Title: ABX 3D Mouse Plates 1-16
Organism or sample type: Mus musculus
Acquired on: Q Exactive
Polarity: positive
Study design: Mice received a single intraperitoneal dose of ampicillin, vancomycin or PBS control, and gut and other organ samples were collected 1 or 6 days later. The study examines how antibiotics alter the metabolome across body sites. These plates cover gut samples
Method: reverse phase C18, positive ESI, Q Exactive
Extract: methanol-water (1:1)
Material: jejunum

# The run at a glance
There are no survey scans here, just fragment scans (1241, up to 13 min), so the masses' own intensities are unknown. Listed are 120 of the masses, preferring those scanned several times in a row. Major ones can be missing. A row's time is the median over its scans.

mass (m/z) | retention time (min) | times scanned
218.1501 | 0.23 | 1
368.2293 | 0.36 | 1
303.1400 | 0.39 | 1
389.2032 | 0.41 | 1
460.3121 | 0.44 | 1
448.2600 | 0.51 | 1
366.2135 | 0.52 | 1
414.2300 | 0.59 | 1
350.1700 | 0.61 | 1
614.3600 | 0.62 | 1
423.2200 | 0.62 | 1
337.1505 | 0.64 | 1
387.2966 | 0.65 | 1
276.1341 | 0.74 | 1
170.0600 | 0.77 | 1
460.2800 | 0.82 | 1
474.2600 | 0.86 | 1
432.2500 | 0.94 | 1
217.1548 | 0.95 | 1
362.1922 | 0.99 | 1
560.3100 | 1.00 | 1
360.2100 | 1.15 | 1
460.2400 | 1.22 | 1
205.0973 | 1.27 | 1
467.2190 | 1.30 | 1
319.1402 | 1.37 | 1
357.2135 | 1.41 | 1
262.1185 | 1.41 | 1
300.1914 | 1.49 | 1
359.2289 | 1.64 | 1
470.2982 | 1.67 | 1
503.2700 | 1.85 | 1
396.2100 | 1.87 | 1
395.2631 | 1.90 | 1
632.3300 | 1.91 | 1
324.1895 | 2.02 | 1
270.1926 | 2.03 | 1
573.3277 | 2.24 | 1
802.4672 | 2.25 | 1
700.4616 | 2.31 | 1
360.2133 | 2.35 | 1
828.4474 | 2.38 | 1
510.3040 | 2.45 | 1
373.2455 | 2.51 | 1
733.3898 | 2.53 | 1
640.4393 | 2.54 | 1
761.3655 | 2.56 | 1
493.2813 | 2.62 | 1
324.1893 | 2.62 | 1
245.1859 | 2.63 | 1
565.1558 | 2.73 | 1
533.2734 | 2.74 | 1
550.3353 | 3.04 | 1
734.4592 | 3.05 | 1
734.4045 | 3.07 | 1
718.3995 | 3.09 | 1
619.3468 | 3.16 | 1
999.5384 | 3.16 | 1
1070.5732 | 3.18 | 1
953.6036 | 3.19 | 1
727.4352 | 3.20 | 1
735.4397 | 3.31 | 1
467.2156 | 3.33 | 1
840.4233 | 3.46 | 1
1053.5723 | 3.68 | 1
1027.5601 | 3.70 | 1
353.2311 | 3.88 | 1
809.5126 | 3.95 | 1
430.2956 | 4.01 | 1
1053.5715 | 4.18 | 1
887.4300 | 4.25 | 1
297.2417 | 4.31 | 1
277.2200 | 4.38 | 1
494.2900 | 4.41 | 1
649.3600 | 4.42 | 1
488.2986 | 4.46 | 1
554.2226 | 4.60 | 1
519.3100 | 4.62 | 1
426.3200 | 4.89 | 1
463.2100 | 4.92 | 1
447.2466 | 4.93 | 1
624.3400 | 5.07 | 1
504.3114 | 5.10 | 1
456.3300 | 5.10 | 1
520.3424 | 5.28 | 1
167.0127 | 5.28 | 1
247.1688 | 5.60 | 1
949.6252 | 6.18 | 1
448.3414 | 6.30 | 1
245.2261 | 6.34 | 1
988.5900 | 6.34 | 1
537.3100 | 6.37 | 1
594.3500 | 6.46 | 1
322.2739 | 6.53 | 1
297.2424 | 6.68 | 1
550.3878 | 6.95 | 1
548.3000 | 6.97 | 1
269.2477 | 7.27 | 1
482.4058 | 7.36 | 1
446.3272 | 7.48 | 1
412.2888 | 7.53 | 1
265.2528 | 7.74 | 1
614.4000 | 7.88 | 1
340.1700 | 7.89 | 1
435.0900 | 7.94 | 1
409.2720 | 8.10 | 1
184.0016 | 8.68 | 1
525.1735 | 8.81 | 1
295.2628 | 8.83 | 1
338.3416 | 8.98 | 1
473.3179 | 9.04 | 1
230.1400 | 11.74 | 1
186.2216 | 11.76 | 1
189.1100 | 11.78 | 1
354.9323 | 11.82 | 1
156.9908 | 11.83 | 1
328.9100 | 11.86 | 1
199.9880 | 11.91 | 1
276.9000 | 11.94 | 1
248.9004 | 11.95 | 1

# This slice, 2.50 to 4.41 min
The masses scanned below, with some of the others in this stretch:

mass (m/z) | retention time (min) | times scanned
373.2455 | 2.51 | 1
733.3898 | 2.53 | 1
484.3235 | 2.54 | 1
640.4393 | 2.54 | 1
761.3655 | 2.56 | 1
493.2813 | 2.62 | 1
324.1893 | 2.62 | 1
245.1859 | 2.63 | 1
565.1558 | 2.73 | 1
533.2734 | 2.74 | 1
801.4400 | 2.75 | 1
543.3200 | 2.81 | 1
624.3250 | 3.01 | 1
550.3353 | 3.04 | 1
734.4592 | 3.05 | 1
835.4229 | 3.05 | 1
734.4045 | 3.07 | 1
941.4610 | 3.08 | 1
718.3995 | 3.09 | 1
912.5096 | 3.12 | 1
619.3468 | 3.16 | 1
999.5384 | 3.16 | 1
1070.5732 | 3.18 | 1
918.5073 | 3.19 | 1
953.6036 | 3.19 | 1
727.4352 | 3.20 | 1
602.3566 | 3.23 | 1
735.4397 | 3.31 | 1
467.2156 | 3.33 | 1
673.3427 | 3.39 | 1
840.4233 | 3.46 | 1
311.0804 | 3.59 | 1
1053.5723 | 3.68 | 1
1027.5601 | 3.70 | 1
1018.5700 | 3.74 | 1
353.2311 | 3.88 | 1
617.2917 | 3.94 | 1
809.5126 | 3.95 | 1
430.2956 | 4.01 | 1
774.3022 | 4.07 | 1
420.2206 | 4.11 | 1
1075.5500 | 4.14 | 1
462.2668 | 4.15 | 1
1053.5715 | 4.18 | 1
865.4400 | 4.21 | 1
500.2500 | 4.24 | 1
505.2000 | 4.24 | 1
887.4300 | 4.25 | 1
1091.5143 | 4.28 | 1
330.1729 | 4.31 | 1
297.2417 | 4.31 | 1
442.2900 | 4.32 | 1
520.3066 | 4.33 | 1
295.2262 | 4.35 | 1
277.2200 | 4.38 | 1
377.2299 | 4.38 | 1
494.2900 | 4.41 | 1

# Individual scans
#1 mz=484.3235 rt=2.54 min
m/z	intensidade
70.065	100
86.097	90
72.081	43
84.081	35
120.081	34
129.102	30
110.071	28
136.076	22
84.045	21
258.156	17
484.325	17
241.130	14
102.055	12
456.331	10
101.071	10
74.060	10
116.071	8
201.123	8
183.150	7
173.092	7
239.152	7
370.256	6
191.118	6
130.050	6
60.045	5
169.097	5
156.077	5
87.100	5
Fragments with one fitting formula: 173.092 C7H13N2O3+, 136.076 C8H10NO+, 130.050 C5H8NO3+, 120.081 C8H10N+, 116.071 C5H10NO2+, 110.071 C5H8N3+, 102.055 C4H8NO2+, 101.071 C4H9N2O+, 86.097 C5H12N+, 84.081 C5H10N+, 84.045 C4H6NO+, 74.060 C3H8NO+, 72.081 C4H10N+, 70.065 C4H8N+, 60.045 C2H6NO+. Commonly read as 136.076 (tyrosine immonium), 120.081 (phenylalanine immonium), 110.071 (histidine immonium), though other structures fit.

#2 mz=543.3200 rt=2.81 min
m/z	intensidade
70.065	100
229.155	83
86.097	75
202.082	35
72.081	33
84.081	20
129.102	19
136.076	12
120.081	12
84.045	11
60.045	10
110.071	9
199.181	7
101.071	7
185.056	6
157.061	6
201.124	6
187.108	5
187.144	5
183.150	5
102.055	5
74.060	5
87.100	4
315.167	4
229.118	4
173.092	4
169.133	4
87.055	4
Fragments with one fitting formula: 157.061 C6H9N2O3+, 136.076 C8H10NO+, 120.081 C8H10N+, 110.071 C5H8N3+, 101.071 C4H9N2O+, 86.097 C5H12N+, 84.081 C5H10N+, 84.045 C4H6NO+, 72.081 C4H10N+, 70.065 C4H8N+, 60.045 C2H6NO+. Commonly read as 86.097 (leucine or isoleucine immonium), 84.081 (lysine or pipecolate immonium), 70.065 (proline immonium), though other structures fit.

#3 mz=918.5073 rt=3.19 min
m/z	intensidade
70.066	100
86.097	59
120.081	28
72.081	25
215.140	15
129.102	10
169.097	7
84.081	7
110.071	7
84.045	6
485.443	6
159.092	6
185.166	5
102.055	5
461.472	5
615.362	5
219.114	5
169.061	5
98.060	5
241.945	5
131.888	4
Fragments with one fitting formula: 169.097 C8H13N2O2+, 159.092 C10H11N2+, 120.081 C8H10N+, 102.055 C4H8NO2+, 86.097 C5H12N+, 84.081 C5H10N+, 84.045 C4H6NO+, 72.081 C4H10N+, 70.066 C4H8N+. Commonly read as 120.081 (phenylalanine immonium), 86.097 (leucine or isoleucine immonium), 70.066 (proline immonium), though other structures fit.

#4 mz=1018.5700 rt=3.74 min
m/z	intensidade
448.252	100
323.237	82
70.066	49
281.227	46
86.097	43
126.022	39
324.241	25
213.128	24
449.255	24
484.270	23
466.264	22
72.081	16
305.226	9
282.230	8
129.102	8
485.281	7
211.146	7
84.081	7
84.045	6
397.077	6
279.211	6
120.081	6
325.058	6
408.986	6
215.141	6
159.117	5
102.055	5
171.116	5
Fragments with one fitting formula: 159.117 C12H15+, 120.081 C8H10N+, 102.055 C4H8NO2+, 86.097 C5H12N+, 84.081 C5H10N+, 84.045 C4H6NO+, 72.081 C4H10N+, 70.066 C4H8N+. Commonly read as 86.097 (leucine or isoleucine immonium), 70.066 (proline immonium), though other structures fit.

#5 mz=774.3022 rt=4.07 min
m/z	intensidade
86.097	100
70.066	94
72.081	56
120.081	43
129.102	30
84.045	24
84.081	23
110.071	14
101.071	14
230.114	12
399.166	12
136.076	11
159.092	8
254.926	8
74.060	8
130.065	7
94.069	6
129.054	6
Fragments with one fitting formula: 159.092 C10H11N2+, 136.076 C8H10NO+, 130.065 C9H8N+, 120.081 C8H10N+, 110.071 C5H8N3+, 101.071 C4H9N2O+, 86.097 C5H12N+, 84.081 C5H10N+, 84.045 C4H6NO+, 74.060 C3H8NO+, 72.081 C4H10N+, 70.066 C4H8N+. Commonly read as 120.081 (phenylalanine immonium), 86.097 (leucine or isoleucine immonium), 84.081 (lysine or pipecolate immonium), though other structures fit.

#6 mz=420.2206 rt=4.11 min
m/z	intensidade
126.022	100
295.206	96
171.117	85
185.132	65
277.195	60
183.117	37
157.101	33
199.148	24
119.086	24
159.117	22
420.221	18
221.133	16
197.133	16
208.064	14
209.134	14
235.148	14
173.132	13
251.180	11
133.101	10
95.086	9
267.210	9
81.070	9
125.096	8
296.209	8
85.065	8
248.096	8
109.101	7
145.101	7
Tentative formulas, best first: C23H34NO4S+, score 0.83. If right, neutral C23H33NO4S, [M+H]+. If C23H34NO4S+: assigned product ions: 295.206 C21H27O+, 277.195 C21H25+, 267.210 C20H27+, 251.180 C19H23+, 248.096 C10H18NO4S+, 235.148 C18H19+, 221.133 C17H17+, 209.134 C16H17+, 208.064 C7H14NO4S+, 199.148 C15H19+, 197.133 C15H17+, 185.132 C14H17+, 183.117 C14H15+, 173.132 C13H17+, 171.117 C13H15+, 159.117 C12H15+, 157.101 C12H13+, 145.101 C11H13+, 133.101 C10H13+, 126.022 C2H8NO3S+, 125.096 C8H13O+, 119.086 C9H11+, 109.101 C8H13+, 95.086 C7H11+, 85.065 C5H9O+, 81.070 C6H9+.

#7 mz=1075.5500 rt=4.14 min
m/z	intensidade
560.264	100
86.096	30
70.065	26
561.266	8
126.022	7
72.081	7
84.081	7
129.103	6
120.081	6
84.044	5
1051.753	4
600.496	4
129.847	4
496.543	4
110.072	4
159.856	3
Fragments with one fitting formula: 120.081 C8H10N+, 86.096 C5H12N+, 84.081 C5H10N+, 84.044 C4H6NO+, 72.081 C4H10N+, 70.065 C4H8N+. Commonly read as 86.096 (leucine or isoleucine immonium), 70.065 (proline immonium), though other structures fit.

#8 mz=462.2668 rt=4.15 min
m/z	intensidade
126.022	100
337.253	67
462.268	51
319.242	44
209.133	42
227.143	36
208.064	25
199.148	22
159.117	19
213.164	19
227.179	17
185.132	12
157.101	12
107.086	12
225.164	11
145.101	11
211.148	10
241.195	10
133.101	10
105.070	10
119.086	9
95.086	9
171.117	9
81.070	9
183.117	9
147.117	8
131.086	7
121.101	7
Tentative composition C26H40NO4S+. Estimated probability 0.64.
Peak assignments:
81.070 C6H9+
95.086 C7H11+
105.070 C8H9+
107.086 C8H11+
119.086 C9H11+
121.101 C9H13+
126.022 C2H8NO3S+
131.086 C10H11+
133.101 C10H13+
145.101 C11H13+
147.117 C11H15+
157.101 C12H13+
159.117 C12H15+
171.117 C13H15+
183.117 C14H15+
185.132 C14H17+
199.148 C15H19+
208.064 C7H14NO4S+
209.133 C16H17+
211.148 C16H19+
213.164 C16H21+
225.164 C17H21+
227.143 C16H19O+
227.179 C17H23+
241.195 C18H25+
319.242 C24H31+
337.253 C24H33O+
462.268 precursor

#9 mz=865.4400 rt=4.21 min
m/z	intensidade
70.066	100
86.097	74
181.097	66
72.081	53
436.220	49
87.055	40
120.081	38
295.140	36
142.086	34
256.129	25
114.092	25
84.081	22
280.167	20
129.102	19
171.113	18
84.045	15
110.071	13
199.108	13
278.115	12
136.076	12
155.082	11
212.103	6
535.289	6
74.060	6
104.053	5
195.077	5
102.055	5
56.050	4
Fragments with one fitting formula: 155.082 C7H11N2O2+, 142.086 C7H12NO2+, 136.076 C8H10NO+, 120.081 C8H10N+, 114.092 C6H12NO+, 110.071 C5H8N3+, 87.055 C3H7N2O+, 86.097 C5H12N+, 84.081 C5H10N+, 84.045 C4H6NO+, 74.060 C3H8NO+, 72.081 C4H10N+, 70.066 C4H8N+. Commonly read as 120.081 (phenylalanine immonium), 86.097 (leucine or isoleucine immonium), 84.081 (lysine or pipecolate immonium), though other structures fit.

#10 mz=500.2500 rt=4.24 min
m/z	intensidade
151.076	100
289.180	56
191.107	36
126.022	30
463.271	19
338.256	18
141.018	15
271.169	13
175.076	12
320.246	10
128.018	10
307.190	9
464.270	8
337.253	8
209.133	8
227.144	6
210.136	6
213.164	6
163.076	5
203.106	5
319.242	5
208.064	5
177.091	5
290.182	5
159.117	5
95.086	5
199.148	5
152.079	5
Ion C24H38NO10+, likely [M+NH4]+ of C24H34O10; structure open. Estimated probability 0.71.
Peak assignments:
95.086 C7H11+
141.018 C6H5O4+
151.076 C9H11O2+
159.117 C12H15+
163.076 C10H11O2+
175.076 C11H11O2+
177.091 C11H13O2+
191.107 C12H15O2+
199.148 C15H19+
203.106 C13H15O2+
209.133 C16H17+
213.164 C16H21+
227.144 C16H19O+
271.169 C18H23O2+
289.180 C18H25O3+
307.190 C18H27O4+

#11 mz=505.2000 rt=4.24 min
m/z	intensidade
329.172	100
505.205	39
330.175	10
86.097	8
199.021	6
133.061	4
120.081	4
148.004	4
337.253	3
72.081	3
Tentative formulas, best first: C25H33N2O7S+, score 0.22. Fragments with one fitting formula: 86.097 C5H12N+.

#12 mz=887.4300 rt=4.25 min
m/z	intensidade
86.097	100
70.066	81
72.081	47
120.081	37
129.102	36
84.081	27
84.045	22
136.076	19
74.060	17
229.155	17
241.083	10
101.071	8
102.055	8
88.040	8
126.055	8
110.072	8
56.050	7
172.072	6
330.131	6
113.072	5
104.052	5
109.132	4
Tentative composition C38H63N8O16+. A better scan would help confirm this. Estimated probability 0.52.
Peak assignments:
56.050 C3H6N+
70.066 C4H8N+
72.081 C4H10N+
74.060 C3H8NO+
84.045 C4H6NO+
84.081 C5H10N+
86.097 C5H12N+
88.040 C3H6NO2+
101.071 C4H9N2O+
102.055 C4H8NO2+
110.072 C5H8N3+
113.072 C5H9N2O+
120.081 C8H10N+
126.055 C6H8NO2+
136.076 C8H10NO+
172.072 C6H10N3O3+
229.155 C11H21N2O3+

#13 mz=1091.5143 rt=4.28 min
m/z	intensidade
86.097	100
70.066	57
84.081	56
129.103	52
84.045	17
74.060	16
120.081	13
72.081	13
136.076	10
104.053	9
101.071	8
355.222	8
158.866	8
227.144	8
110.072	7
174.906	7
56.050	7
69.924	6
Fragments with one fitting formula: 136.076 C8H10NO+, 120.081 C8H10N+, 101.071 C4H9N2O+, 86.097 C5H12N+, 84.081 C5H10N+, 84.045 C4H6NO+, 74.060 C3H8NO+, 72.081 C4H10N+, 70.066 C4H8N+, 56.050 C3H6N+. Commonly read as 86.097 (leucine or isoleucine immonium), 84.081 (lysine or pipecolate immonium), 84.045 (glutamate or glutamine fragment), though other structures fit.

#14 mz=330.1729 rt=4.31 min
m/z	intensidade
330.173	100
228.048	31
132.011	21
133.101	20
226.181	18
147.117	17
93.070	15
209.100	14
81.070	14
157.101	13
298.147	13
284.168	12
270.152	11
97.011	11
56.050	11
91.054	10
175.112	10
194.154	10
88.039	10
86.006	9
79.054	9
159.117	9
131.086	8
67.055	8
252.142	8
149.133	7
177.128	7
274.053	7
Tentative composition C16H28NO4S+. Estimated probability 0.75.
Possible structures for C16H27NO4S [M+H]+ (probability):
11% COC(=O)CCCCCCC=CCCC1NC(C(=O)O)CS1 (in silico)
89% other
Peak assignments:
56.050 C3H6N+
67.055 C5H7+
79.054 C6H7+
81.070 C6H9+
86.006 C3H4NS+
88.039 C3H6NO2+
91.054 C7H7+
93.070 C7H9+
97.011 C5H5S+
131.086 C10H11+
132.011 C4H6NO2S+
133.101 C10H13+
147.117 C11H15+
149.133 C11H17+
157.101 C12H13+
159.117 C12H15+
175.112 C12H15O+
177.128 C12H17O+
194.154 C12H20NO+
209.100 C12H17OS+
226.181 C13H24NO2+
252.142 C14H22NOS+
270.152 C14H24NO2S+
284.168 C15H26NO2S+
298.147 C15H24NO3S+
330.173 precursor

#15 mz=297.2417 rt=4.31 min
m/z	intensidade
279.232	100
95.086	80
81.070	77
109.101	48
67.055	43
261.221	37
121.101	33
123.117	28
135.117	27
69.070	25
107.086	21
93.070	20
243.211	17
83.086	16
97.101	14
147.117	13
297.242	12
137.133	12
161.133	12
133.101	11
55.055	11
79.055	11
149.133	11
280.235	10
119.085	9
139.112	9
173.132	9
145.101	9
A weak lead: FA 18:1;O2, C18H34O4, [M+H-H2O]+. Estimated probability 0.55.
Peak assignments:
55.055 C4H7+
67.055 C5H7+
69.070 C5H9+
79.055 C6H7+
81.070 C6H9+
83.086 C6H11+
93.070 C7H9+
95.086 C7H11+
97.101 C7H13+
107.086 C8H11+
109.101 C8H13+
119.085 C9H11+
121.101 C9H13+
123.117 C9H15+
133.101 C10H13+
135.117 C10H15+
137.133 C10H17+
139.112 C9H15O+
145.101 C11H13+
147.117 C11H15+
149.133 C11H17+
161.133 C12H17+
243.211 C18H27+
261.221 C18H29O+
279.232 C18H31O2+
297.242 precursor

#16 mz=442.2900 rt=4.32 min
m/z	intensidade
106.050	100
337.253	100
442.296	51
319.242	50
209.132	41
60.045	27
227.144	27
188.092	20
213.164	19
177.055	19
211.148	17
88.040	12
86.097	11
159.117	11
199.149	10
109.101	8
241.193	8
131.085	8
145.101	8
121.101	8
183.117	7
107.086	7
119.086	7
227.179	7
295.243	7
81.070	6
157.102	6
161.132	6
Fragments with one fitting formula: 161.132 C12H17+, 159.117 C12H15+, 157.102 C12H13+, 145.101 C11H13+, 131.085 C10H11+, 121.101 C9H13+, 119.086 C9H11+, 109.101 C8H13+, 107.086 C8H11+, 106.050 C3H8NO3+, 88.040 C3H6NO2+, 86.097 C5H12N+, 81.070 C6H9+, 60.045 C2H6NO+.

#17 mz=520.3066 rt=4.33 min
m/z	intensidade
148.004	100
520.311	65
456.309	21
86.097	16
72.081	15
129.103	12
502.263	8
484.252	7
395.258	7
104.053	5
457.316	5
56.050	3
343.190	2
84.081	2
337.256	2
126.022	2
Fragments with one fitting formula: 86.097 C5H12N+, 72.081 C4H10N+. Commonly read as 86.097 (leucine or isoleucine immonium), though other structures fit.

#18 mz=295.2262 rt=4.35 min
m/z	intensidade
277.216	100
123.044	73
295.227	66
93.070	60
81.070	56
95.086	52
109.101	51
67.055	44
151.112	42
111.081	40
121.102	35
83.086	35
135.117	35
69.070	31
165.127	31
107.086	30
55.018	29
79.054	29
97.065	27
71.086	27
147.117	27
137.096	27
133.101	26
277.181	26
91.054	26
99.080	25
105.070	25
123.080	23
Ion C18H31O3+, likely [M+H]+ of C18H30O3; structure open. Estimated probability 0.84. Class: Fatty Acyls.
Peak assignments:
55.018 C3H3O+
67.055 C5H7+
69.070 C5H9+
71.086 C5H11+
79.054 C6H7+
81.070 C6H9+
83.086 C6H11+
91.054 C7H7+
93.070 C7H9+
95.086 C7H11+
97.065 C6H9O+
99.080 C6H11O+
105.070 C8H9+
107.086 C8H11+
109.101 C8H13+
111.081 C7H11O+
121.102 C9H13+
123.044 C7H7O2+
123.080 C8H11O+
133.101 C10H13+
135.117 C10H15+
137.096 C9H13O+
147.117 C11H15+
151.112 C10H15O+
165.127 C11H17O+
277.216 C18H29O2+
295.227 precursor

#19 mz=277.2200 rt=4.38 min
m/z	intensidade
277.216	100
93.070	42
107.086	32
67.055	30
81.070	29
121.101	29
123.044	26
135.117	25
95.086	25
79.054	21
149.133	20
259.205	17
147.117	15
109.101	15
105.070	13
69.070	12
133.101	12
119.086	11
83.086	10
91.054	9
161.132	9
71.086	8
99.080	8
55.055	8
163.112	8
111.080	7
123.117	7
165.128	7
Tentative formulas, best first: C15H33O2S+, score 0.11. Fragments with one fitting formula: 71.086 C5H11+, 69.070 C5H9+, 67.055 C5H7+, 55.055 C4H7+.

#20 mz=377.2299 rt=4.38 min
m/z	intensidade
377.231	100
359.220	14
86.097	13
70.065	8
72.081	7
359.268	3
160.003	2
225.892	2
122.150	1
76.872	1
Mass differences fit H2O to 359.220. Fragments with one fitting formula: 86.097 C5H12N+, 72.081 C4H10N+, 70.065 C4H8N+. Commonly read as 86.097 (leucine or isoleucine immonium), 70.065 (proline immonium), though other structures fit.

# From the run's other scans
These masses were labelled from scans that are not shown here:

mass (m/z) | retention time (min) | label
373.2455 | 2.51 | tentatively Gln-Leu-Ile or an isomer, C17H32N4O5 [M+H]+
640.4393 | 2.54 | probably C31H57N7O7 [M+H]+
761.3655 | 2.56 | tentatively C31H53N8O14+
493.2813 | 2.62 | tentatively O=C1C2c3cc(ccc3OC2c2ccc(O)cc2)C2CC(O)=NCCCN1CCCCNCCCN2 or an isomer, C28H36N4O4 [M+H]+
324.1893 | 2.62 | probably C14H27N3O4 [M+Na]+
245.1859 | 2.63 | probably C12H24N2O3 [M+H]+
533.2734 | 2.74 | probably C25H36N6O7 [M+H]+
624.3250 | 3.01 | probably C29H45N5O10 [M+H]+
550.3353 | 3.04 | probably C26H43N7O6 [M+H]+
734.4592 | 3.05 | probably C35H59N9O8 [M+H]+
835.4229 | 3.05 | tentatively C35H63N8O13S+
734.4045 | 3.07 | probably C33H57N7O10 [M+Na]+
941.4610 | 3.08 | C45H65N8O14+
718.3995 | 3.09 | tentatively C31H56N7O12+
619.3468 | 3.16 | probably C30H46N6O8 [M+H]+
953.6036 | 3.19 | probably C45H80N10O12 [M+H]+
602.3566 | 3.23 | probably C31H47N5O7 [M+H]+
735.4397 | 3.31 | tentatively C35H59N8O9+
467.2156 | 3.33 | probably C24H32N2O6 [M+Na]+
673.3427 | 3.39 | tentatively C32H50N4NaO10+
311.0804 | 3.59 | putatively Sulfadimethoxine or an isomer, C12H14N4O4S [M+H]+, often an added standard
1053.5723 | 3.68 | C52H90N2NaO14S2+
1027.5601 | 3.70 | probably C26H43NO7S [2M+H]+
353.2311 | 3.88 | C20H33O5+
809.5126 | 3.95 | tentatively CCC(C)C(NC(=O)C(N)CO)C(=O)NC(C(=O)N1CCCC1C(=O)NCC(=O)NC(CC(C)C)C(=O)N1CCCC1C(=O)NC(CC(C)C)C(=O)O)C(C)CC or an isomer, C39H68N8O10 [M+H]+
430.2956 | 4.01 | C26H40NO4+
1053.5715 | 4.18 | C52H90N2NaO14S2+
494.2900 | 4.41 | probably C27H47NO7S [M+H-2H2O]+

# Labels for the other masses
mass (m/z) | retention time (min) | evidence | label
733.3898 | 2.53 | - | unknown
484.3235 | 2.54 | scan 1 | unknown
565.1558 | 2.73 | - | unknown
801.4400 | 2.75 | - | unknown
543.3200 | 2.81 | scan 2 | unknown
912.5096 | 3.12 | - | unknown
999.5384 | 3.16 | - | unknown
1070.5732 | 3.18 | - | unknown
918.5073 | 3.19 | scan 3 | unknown
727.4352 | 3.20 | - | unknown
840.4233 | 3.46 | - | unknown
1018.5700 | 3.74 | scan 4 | unknown
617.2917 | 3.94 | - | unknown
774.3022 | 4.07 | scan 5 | unknown
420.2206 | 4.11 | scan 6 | unknown
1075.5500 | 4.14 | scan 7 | unknown
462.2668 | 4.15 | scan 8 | tentatively C26H40NO4S+
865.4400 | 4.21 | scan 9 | unknown
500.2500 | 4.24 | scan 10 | probably C24H34O10 [M+NH4]+
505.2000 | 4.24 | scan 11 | unknown
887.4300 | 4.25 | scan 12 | tentatively C38H63N8O16+
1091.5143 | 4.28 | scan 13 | unknown
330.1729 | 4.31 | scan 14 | tentatively C16H28NO4S+
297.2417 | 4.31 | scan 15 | tentatively FA 18:1;O2, C18H34O4 [M+H-H2O]+
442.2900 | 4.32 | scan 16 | unknown
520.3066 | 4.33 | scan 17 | unknown
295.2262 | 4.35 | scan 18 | probably C18H30O3 [M+H]+
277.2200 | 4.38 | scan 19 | unknown
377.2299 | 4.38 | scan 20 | unknown